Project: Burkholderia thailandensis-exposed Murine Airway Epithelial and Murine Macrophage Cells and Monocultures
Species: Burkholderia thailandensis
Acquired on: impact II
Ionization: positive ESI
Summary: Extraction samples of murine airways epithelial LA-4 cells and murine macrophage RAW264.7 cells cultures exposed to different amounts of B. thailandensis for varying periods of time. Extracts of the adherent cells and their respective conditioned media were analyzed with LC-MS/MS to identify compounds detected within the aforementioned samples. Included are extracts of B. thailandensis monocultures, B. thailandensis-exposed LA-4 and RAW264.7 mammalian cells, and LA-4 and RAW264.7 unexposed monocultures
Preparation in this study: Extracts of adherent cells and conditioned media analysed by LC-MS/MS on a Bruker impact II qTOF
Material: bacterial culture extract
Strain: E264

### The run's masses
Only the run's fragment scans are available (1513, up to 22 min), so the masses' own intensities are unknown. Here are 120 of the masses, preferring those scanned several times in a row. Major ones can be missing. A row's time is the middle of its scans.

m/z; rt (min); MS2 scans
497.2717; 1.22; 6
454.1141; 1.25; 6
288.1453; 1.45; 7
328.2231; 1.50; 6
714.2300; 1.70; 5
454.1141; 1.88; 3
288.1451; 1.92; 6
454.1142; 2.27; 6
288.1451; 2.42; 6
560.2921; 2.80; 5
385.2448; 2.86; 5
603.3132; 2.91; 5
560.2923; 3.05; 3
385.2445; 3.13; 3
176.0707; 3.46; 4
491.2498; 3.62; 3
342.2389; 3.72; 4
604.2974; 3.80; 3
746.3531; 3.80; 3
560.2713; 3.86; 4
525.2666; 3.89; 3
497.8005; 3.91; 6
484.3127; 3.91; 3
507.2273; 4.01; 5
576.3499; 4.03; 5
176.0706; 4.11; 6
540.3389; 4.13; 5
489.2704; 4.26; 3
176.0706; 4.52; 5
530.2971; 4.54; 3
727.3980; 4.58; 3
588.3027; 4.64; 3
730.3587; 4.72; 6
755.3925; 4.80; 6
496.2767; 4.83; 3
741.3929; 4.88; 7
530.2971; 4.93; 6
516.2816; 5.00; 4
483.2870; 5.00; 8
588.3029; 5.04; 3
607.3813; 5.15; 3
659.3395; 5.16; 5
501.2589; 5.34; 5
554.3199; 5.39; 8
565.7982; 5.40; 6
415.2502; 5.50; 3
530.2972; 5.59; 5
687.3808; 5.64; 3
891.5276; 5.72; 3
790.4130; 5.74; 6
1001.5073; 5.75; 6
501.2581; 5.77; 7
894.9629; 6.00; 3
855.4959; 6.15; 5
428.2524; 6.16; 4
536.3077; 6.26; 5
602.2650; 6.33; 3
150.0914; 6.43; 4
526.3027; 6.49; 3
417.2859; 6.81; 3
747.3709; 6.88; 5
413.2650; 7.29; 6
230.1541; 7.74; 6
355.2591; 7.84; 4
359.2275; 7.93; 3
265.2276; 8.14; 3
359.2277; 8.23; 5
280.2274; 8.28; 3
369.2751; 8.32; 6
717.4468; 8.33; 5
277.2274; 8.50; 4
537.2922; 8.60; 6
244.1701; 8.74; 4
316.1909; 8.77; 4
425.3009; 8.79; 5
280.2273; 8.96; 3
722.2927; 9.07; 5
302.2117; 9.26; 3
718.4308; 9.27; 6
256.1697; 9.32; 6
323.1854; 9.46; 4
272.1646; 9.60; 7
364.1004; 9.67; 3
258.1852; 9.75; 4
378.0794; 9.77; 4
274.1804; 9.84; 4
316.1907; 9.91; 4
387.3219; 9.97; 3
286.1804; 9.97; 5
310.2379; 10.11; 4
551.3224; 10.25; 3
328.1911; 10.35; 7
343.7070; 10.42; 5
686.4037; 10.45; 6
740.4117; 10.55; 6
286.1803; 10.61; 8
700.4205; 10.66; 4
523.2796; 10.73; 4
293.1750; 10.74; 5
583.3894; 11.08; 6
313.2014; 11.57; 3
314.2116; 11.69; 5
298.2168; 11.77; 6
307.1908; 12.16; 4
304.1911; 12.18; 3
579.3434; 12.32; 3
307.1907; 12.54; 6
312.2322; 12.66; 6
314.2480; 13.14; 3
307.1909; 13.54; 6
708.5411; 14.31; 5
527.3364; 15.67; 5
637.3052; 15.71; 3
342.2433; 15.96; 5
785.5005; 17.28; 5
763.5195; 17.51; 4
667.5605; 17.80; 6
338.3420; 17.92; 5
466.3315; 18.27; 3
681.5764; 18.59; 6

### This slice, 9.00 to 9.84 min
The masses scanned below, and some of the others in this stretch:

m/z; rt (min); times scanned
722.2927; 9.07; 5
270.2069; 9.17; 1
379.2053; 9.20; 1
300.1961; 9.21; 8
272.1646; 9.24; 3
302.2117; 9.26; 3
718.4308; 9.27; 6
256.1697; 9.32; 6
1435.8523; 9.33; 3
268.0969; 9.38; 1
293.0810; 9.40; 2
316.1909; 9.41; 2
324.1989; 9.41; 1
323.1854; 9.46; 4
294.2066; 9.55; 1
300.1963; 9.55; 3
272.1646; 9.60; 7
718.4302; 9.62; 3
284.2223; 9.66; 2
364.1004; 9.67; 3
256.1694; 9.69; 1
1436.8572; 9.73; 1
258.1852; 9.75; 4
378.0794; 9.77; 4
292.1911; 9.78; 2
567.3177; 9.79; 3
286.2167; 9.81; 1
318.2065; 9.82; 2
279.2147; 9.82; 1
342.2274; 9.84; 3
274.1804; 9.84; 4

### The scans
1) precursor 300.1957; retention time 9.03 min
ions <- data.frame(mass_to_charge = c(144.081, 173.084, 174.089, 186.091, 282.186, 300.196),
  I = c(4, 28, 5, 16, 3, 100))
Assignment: C19H26NO2+; most likely C19H25NO2 as [M+H]+. No structure assigned. Class: Quinolines and derivatives.
Annotated peaks: 144.081 C10H10N+ (loss of C9H16O2); 173.084 C11H11NO+•; 186.091 C12H12NO+ (loss of C7H14O); 282.186 C19H24NO+ (loss of H2O); 300.196 C19H26NO2+ precursor

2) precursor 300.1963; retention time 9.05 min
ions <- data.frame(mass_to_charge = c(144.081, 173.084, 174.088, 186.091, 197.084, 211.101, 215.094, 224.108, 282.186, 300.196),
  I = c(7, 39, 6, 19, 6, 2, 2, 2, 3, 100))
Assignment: C19H26NO2+; most likely C19H25NO2 as [M+H]+. No structure assigned. Class: Quinolines and derivatives.
Annotated peaks: 144.081 C10H10N+ (loss of C9H16O2); 173.084 C11H11NO+•; 186.091 C12H12NO+ (loss of C7H14O); 197.084 C13H11NO+•; 282.186 C19H24NO+ (loss of H2O); 300.196 C19H26NO2+ precursor

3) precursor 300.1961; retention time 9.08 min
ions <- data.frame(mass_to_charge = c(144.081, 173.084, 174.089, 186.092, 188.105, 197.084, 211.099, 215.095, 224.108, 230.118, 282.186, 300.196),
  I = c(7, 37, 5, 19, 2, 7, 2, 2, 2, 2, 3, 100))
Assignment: C19H26NO2+; most likely C19H25NO2 as [M+H]+. No structure assigned. Class: Quinolines and derivatives.
Annotated peaks: 144.081 C10H10N+ (loss of C9H16O2); 173.084 C11H11NO+•; 186.092 C12H12NO+ (loss of C7H14O); 197.084 C13H11NO+•; 230.118 C14H16NO2+ (loss of C5H10); 300.196 C19H26NO2+ precursor

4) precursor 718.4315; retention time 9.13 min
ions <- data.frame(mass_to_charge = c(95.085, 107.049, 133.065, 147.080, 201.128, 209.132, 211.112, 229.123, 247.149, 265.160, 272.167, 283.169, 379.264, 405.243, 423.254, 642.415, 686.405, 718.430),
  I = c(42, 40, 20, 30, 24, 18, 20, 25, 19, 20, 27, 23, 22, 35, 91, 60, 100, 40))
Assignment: Ranked ion formulas (unconfirmed): C43H60NO8+ 0.60. The first would be C43H59NO8 as [M+H]+. Assuming C43H60NO8+: assigned ions: 686.405 C42H56NO7+, 642.415 C41H56NO5+, 423.254 C27H35O4+, 405.243 C27H33O3+, 379.264 C26H35O2+, 283.169 C19H23O2+, 247.149 C19H19+, 229.123 C15H17O2+, 211.112 C15H15O+, 209.132 C16H17+, 201.128 C14H17O+, 147.080 C10H11O+, 133.065 C9H9O+, 107.049 C7H7O+, 95.085 C7H11+. Losses from the precursor: CH4O to 686.405.

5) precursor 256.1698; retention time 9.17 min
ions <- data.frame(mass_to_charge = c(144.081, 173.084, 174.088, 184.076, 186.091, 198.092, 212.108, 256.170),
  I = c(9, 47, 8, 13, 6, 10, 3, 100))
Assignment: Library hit: 2-(2-Heptenyl)-3-methyl-4-quinolinol; C17H21NO; [M+H]+; c1(CC=CCCCC)[nH]c2ccccc2c(=O)c1C. Compound class: Organoheterocyclic compounds > Quinolines and derivatives.
Annotated peaks: 144.081 C10H10N+ (loss of C7H12O); 173.084 C11H11NO+•; 184.076 C12H10NO+ (loss of C5H12); 186.091 C12H12NO+ (loss of C5H10); 198.092 C13H12NO+ (loss of C4H10); 212.108 C14H14NO+ (loss of C3H8); 256.170 C17H22NO+ precursor

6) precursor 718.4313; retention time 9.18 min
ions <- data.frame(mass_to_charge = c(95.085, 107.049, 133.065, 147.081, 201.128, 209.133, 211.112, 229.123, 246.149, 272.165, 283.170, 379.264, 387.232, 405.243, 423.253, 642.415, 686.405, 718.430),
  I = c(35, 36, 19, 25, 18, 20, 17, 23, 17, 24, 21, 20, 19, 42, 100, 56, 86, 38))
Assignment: Ranked ion formulas (unconfirmed): C43H60NO8+ 0.57. The first would be C43H59NO8 as [M+H]+. Assuming C43H60NO8+: fragment formulas: 686.405 C42H56NO7+, 642.415 C41H56NO5+, 423.253 C27H35O4+, 405.243 C27H33O3+, 387.232 C27H31O2+, 379.264 C26H35O2+, 283.170 C19H23O2+, 272.165 C17H22NO2+, 246.149 C15H20NO2+, 229.123 C15H17O2+, 211.112 C15H15O+, 209.133 C16H17+, 201.128 C14H17O+, 147.081 C10H11O+, 133.065 C9H9O+, 107.049 C7H7O+, 95.085 C7H11+. Losses from the precursor: CH4O to 686.405.

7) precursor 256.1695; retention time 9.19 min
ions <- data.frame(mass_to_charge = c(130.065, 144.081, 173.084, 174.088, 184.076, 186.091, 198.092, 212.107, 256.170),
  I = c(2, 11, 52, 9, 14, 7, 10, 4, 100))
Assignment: Putatively 2-(2-Heptenyl)-3-methyl-4-quinolinol (C17H21NO, [M+H]+): CCCCC=CCc1[nH]c2ccccc2c(=O)c1C. Compound class: Organoheterocyclic compounds > Quinolines and derivatives.
Annotated peaks: 130.065 C9H8N+ (loss of C8H14O); 144.081 C10H10N+ (loss of C7H12O); 173.084 C11H11NO+•; 184.076 C12H10NO+ (loss of C5H12); 186.091 C12H12NO+ (loss of C5H10); 198.092 C13H12NO+ (loss of C4H10); 212.107 C14H14NO+ (loss of C3H8); 256.170 C17H22NO+ precursor

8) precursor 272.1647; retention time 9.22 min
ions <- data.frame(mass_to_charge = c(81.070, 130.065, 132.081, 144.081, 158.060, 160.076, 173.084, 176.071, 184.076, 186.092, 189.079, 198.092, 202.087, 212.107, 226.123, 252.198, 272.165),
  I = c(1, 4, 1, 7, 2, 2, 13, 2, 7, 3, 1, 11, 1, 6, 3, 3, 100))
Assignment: Losses from the precursor: C2H6O to 226.123. Fragments with one fitting formula: 144.081 C10H10N+, 132.081 C9H10N+, 130.065 C9H8N+.

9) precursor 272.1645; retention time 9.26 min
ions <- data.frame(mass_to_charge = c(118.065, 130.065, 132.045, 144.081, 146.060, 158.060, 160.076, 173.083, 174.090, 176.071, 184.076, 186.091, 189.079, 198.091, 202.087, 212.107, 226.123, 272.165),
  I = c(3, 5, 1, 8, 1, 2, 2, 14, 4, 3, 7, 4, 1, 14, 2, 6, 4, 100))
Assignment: Level 2: HMHQ-N-oxide:db | C17H21NO2 | [M+H]+ | CCCCC=CCc1c(C)c(O)c2ccccc2[n+]1[O-] Isomers are not excluded.
Annotated peaks: 118.065 C8H8N+ (loss of C9H14O2); 130.065 C9H8N+ (loss of C8H14O2); 132.045 C8H6NO+ (loss of C9H16O); 144.081 C10H10N+ (loss of C7H12O2); 146.060 C9H8NO+ (loss of C8H14O); 158.060 C10H8NO+ (loss of C7H14O); 160.076 C10H10NO+ (loss of C7H12O); 173.083 C11H11NO+•; 176.071 C10H10NO2+ (loss of C7H12); 184.076 C12H10NO+ (loss of C5H12O); 186.091 C12H12NO+ (loss of C5H10O); 189.079 C11H11NO2+•; 198.091 C13H12NO+ (loss of C4H10O); 202.087 C12H12NO2+ (loss of C5H10); 212.107 C14H14NO+ (loss of C3H8O); 226.123 C15H16NO+ (loss of C2H6O); 272.165 C17H22NO2+ precursor

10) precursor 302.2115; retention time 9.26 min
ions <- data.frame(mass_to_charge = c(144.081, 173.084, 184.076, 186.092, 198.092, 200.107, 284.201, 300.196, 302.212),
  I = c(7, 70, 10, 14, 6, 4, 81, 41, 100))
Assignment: C19H28NO2+; most likely C19H27NO2 as [M+H]+. No structure assigned. Class: Quinolines and derivatives.
Annotated peaks: 144.081 C10H10N+ (loss of C9H18O2); 173.084 C11H11NO+•; 186.092 C12H12NO+ (loss of C7H16O); 200.107 C13H14NO+ (loss of C6H14O); 284.201 C19H26NO+ (loss of H2O); 302.212 C19H28NO2+ precursor
Structure candidates for C19H27NO2 [M+H]+, most likely first: CCCCCCCCCc1c(C)c(O)c2ccccc2[n+]1[O-]: 0.26; Cc1c(CCCCCCCCCO)[nH]c2ccccc2c1=O (in silico): 0.04; none of these: 0.70

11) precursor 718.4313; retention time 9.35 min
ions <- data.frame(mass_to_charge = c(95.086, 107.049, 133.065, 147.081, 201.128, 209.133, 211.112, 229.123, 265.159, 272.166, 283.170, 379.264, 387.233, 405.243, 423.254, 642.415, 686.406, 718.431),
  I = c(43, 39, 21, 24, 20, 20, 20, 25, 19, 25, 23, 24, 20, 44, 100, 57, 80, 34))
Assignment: Ranked ion formulas (unconfirmed): C43H60NO8+ 0.56. The first would be C43H59NO8 as [M+H]+. Assuming C43H60NO8+: fragments: 686.406 C42H56NO7+, 642.415 C41H56NO5+, 423.254 C27H35O4+, 405.243 C27H33O3+, 387.233 C27H31O2+, 379.264 C26H35O2+, 283.170 C19H23O2+, 265.159 C19H21O+, 229.123 C15H17O2+, 211.112 C15H15O+, 209.133 C16H17+, 201.128 C14H17O+, 147.081 C10H11O+, 133.065 C9H9O+, 107.049 C7H7O+, 95.086 C7H11+. Losses from the precursor: CH4O to 686.406.

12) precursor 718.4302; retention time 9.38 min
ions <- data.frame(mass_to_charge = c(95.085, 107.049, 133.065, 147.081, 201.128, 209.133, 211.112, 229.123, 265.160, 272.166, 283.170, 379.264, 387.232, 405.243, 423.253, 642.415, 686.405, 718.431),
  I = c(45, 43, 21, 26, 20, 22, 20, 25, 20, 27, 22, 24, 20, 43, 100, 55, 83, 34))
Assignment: Losses from the precursor: CH4O to 686.405. Fragments with one fitting formula: 107.049 C7H7O+, 95.085 C7H11+.

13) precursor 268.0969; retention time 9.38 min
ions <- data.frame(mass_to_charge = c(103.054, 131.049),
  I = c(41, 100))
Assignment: Ion formula C16H14NO3+; adduct and structure open.
Annotated peaks: 103.054 C8H7+ (loss of C8H7NO3); 131.049 C9H7O+ (loss of C7H7NO2)

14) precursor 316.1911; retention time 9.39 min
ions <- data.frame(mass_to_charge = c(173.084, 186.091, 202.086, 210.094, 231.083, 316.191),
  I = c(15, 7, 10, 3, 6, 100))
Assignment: Ion formula C19H26NO3+; adduct and structure open. Class: Quinolines and derivatives.
Annotated peaks: 173.084 C11H11NO+•; 186.091 C12H12NO+ (loss of C7H14O2); 202.086 C12H12NO2+ (loss of C7H14O); 316.191 C19H26NO3+ precursor

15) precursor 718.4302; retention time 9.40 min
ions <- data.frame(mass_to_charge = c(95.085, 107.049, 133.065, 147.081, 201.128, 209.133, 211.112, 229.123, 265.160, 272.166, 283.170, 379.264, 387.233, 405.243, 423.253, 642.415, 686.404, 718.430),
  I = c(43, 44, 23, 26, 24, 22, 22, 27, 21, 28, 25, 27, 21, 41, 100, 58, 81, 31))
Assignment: Ranked ion formulas (unconfirmed): C36H65NO11P+ 0.38. Losses from the precursor: CH4O to 686.404. Fragments with one fitting formula: 107.049 C7H7O+, 95.085 C7H11+.

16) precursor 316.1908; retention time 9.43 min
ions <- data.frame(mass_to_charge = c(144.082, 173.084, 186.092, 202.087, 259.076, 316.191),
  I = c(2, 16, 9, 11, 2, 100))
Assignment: C19H26NO3+; most likely C19H25NO3 as [M+H]+. No structure assigned. Class: Quinolines and derivatives.
Annotated peaks: 144.082 C10H10N+ (loss of C9H16O3); 173.084 C11H11NO+•; 186.092 C12H12NO+ (loss of C7H14O2); 202.087 C12H12NO2+ (loss of C7H14O); 316.191 C19H26NO3+ precursor

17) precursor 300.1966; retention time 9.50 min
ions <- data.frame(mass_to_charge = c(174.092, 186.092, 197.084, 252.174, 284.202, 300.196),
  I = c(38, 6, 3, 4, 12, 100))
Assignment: C19H26NO2+; most likely C19H25NO2 as [M+H]+. No structure assigned. A better scan would help confirm this.
Annotated peaks: 174.092 C11H12NO+ (loss of C8H14O); 186.092 C12H12NO+ (loss of C7H14O); 252.174 C18H22N+ (loss of CH4O2); 300.196 C19H26NO2+ precursor

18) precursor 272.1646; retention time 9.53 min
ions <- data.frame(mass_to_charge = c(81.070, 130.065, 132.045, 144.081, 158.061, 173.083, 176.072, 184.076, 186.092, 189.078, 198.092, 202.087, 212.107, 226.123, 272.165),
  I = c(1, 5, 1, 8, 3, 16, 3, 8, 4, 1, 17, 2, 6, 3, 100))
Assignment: Losses from the precursor: C2H6O to 226.123. Fragments with one fitting formula: 144.081 C10H10N+, 130.065 C9H8N+, 81.070 C6H9+.

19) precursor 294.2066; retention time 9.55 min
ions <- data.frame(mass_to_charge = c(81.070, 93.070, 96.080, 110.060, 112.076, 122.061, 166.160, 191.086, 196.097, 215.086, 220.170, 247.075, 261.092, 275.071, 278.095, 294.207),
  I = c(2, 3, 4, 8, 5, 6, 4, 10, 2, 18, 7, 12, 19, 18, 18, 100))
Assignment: Fragments with one fitting formula: 122.061 C7H8NO+, 112.076 C6H10NO+, 110.060 C6H8NO+, 93.070 C7H9+, 81.070 C6H9+.

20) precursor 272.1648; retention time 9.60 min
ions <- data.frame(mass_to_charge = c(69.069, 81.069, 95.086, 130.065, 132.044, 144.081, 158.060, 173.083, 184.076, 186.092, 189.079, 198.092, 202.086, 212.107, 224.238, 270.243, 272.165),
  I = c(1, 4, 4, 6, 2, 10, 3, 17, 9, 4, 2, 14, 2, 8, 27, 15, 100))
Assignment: Fragments with one fitting formula: 144.081 C10H10N+, 132.044 C8H6NO+, 130.065 C9H8N+, 95.086 C7H11+.

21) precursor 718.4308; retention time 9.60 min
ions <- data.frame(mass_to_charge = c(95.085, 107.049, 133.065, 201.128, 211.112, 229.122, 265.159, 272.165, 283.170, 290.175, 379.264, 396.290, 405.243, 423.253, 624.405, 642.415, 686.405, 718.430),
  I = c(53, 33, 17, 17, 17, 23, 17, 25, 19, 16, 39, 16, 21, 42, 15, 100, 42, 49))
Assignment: Ranked ion formulas (unconfirmed): C43H60NO8+ 0.37. Losses from the precursor: CH4O to 686.405. Fragments with one fitting formula: 107.049 C7H7O+, 95.085 C7H11+.

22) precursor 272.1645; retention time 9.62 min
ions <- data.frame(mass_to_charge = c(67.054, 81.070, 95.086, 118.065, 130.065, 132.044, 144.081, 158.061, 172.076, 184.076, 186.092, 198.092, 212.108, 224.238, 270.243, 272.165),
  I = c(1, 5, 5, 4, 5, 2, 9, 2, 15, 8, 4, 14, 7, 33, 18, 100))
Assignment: Ion formula C17H22NO2+; adduct and structure open. Class: Quinolines and derivatives.
Annotated peaks: 81.070 C6H9+ (loss of C11H13NO2); 95.086 C7H11+ (loss of C10H11NO2); 118.065 C8H8N+ (loss of C9H14O2); 130.065 C9H8N+ (loss of C8H14O2); 132.044 C8H6NO+ (loss of C9H16O); 144.081 C10H10N+ (loss of C7H12O2); 158.061 C10H8NO+ (loss of C7H14O); 172.076 C11H10NO+ (loss of C6H12O); 184.076 C12H10NO+ (loss of C5H12O); 186.092 C12H12NO+ (loss of C5H10O); 198.092 C13H12NO+ (loss of C4H10O); 272.165 C17H22NO2+ precursor

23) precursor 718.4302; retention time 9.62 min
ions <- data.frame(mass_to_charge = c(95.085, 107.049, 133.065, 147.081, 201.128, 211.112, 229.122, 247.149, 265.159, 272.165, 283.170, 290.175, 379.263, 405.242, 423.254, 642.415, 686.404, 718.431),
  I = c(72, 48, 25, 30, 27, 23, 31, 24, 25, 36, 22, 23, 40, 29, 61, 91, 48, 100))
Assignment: Ranked ion formulas (unconfirmed): C36H65NO11P+ 0.35; C43H60NO8+ 0.09. Losses from the precursor: CH4O to 686.404. Fragments with one fitting formula: 107.049 C7H7O+, 95.085 C7H11+.

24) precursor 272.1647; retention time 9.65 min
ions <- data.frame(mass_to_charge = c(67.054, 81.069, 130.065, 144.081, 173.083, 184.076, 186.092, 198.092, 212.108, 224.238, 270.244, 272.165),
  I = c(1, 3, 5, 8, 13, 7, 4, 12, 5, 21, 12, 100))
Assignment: Fragments with one fitting formula: 144.081 C10H10N+, 130.065 C9H8N+.

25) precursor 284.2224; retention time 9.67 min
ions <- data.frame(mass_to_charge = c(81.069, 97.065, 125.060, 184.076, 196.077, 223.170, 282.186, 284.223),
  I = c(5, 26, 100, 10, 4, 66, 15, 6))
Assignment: Ion formula probably C16H30NO3+.
Annotated peaks: 81.069 C6H9+; 97.065 C6H9O+ (loss of C10H21NO2); 125.060 C7H9O2+ (loss of C9H21NO); 223.170 C14H23O2+ (loss of C2H7NO); 284.223 C16H30NO3+ precursor

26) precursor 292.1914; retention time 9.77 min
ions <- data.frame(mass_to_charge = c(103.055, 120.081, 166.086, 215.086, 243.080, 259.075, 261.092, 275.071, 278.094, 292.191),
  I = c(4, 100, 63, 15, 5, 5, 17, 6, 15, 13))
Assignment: Tentatively Phe-C8:0, CCCCCCCC(=O)NC(Cc1ccccc1)C(=O)O (C17H25NO3, [M+H]+). Class: Carboxylic acids and derivatives.
Annotated peaks: 120.081 C8H10N+ (loss of C9H16O3); 166.086 C9H12NO2+ (loss of C8H14O); 292.191 C17H26NO3+ precursor
Structure candidates for C17H25NO3 [M+H]+, most likely first: Phe-C8:0, CCCCCCCC(=O)NC(Cc1ccccc1)C(=O)O: 0.68; none of these: 0.32

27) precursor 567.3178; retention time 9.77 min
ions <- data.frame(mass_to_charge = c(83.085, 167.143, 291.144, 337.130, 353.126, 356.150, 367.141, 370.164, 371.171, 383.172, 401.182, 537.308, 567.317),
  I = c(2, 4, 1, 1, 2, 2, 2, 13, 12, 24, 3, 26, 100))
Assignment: Ranked ion formulas (unconfirmed): C31H43N4O6+ 0.19. Losses from the precursor: CH2O to 537.308. Fragments with one fitting formula: 167.143 C11H19O+, 83.085 C6H11+.

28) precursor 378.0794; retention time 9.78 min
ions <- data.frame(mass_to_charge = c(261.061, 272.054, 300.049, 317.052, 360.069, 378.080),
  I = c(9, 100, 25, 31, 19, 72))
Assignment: Ranked ion formulas (unconfirmed): C12H21KNO10+ 0.61. The first would be C12H21NO10 as [M+K]+. Assuming C12H21KNO10+: assigned product ions: 360.069 C12H19KNO9+, 300.049 C10H15KNO7+, 272.054 C9H15KNO6+, 261.061 C10H13O8+. Losses from the precursor: H2O to 360.069.

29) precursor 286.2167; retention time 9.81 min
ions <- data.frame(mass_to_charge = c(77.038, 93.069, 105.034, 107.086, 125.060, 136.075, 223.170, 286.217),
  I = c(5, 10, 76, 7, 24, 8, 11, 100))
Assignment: Ion formula probably C19H28NO+.
Annotated peaks: 77.038 C6H5+; 93.069 C7H9+ (loss of C12H19NO); 105.034 C7H5O+ (loss of C12H23N); 107.086 C8H11+ (loss of C11H17NO); 136.075 C8H10NO+ (loss of C11H18); 286.217 C19H28NO+ precursor

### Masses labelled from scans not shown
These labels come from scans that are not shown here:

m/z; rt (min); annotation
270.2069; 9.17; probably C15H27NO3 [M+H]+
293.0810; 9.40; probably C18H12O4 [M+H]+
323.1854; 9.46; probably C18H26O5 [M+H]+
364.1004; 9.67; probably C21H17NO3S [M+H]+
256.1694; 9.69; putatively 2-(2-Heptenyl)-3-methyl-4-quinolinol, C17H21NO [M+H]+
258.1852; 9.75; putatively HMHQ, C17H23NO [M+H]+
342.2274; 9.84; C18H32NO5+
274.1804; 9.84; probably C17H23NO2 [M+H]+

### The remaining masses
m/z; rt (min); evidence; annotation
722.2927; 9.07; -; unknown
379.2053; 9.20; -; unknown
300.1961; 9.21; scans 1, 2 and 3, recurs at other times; probably C19H25NO2 [M+H]+ (perhaps background, or a peak's tail)
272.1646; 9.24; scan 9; putatively HMHQ-N-oxide:db, C17H21NO2 [M+H]+
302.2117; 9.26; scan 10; probably C19H27NO2 [M+H]+
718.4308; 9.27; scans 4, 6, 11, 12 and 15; unknown
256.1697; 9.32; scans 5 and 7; putatively 2-(2-Heptenyl)-3-methyl-4-quinolinol, C17H21NO [M+H]+
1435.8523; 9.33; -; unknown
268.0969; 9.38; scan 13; C16H14NO3+
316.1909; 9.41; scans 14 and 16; probably C19H25NO3 [M+H]+
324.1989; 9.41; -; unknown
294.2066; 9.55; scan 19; unknown
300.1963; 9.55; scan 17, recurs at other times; probably C19H25NO2 [M+H]+ (perhaps background, or a peak's tail)
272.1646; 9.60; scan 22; C17H22NO2+
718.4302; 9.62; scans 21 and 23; unknown
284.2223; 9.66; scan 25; tentatively C16H30NO3+
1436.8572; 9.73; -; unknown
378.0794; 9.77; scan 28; unknown
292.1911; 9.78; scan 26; tentatively Phe-C8:0, C17H25NO3 [M+H]+
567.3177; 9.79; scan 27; unknown
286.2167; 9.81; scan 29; tentatively C19H28NO+
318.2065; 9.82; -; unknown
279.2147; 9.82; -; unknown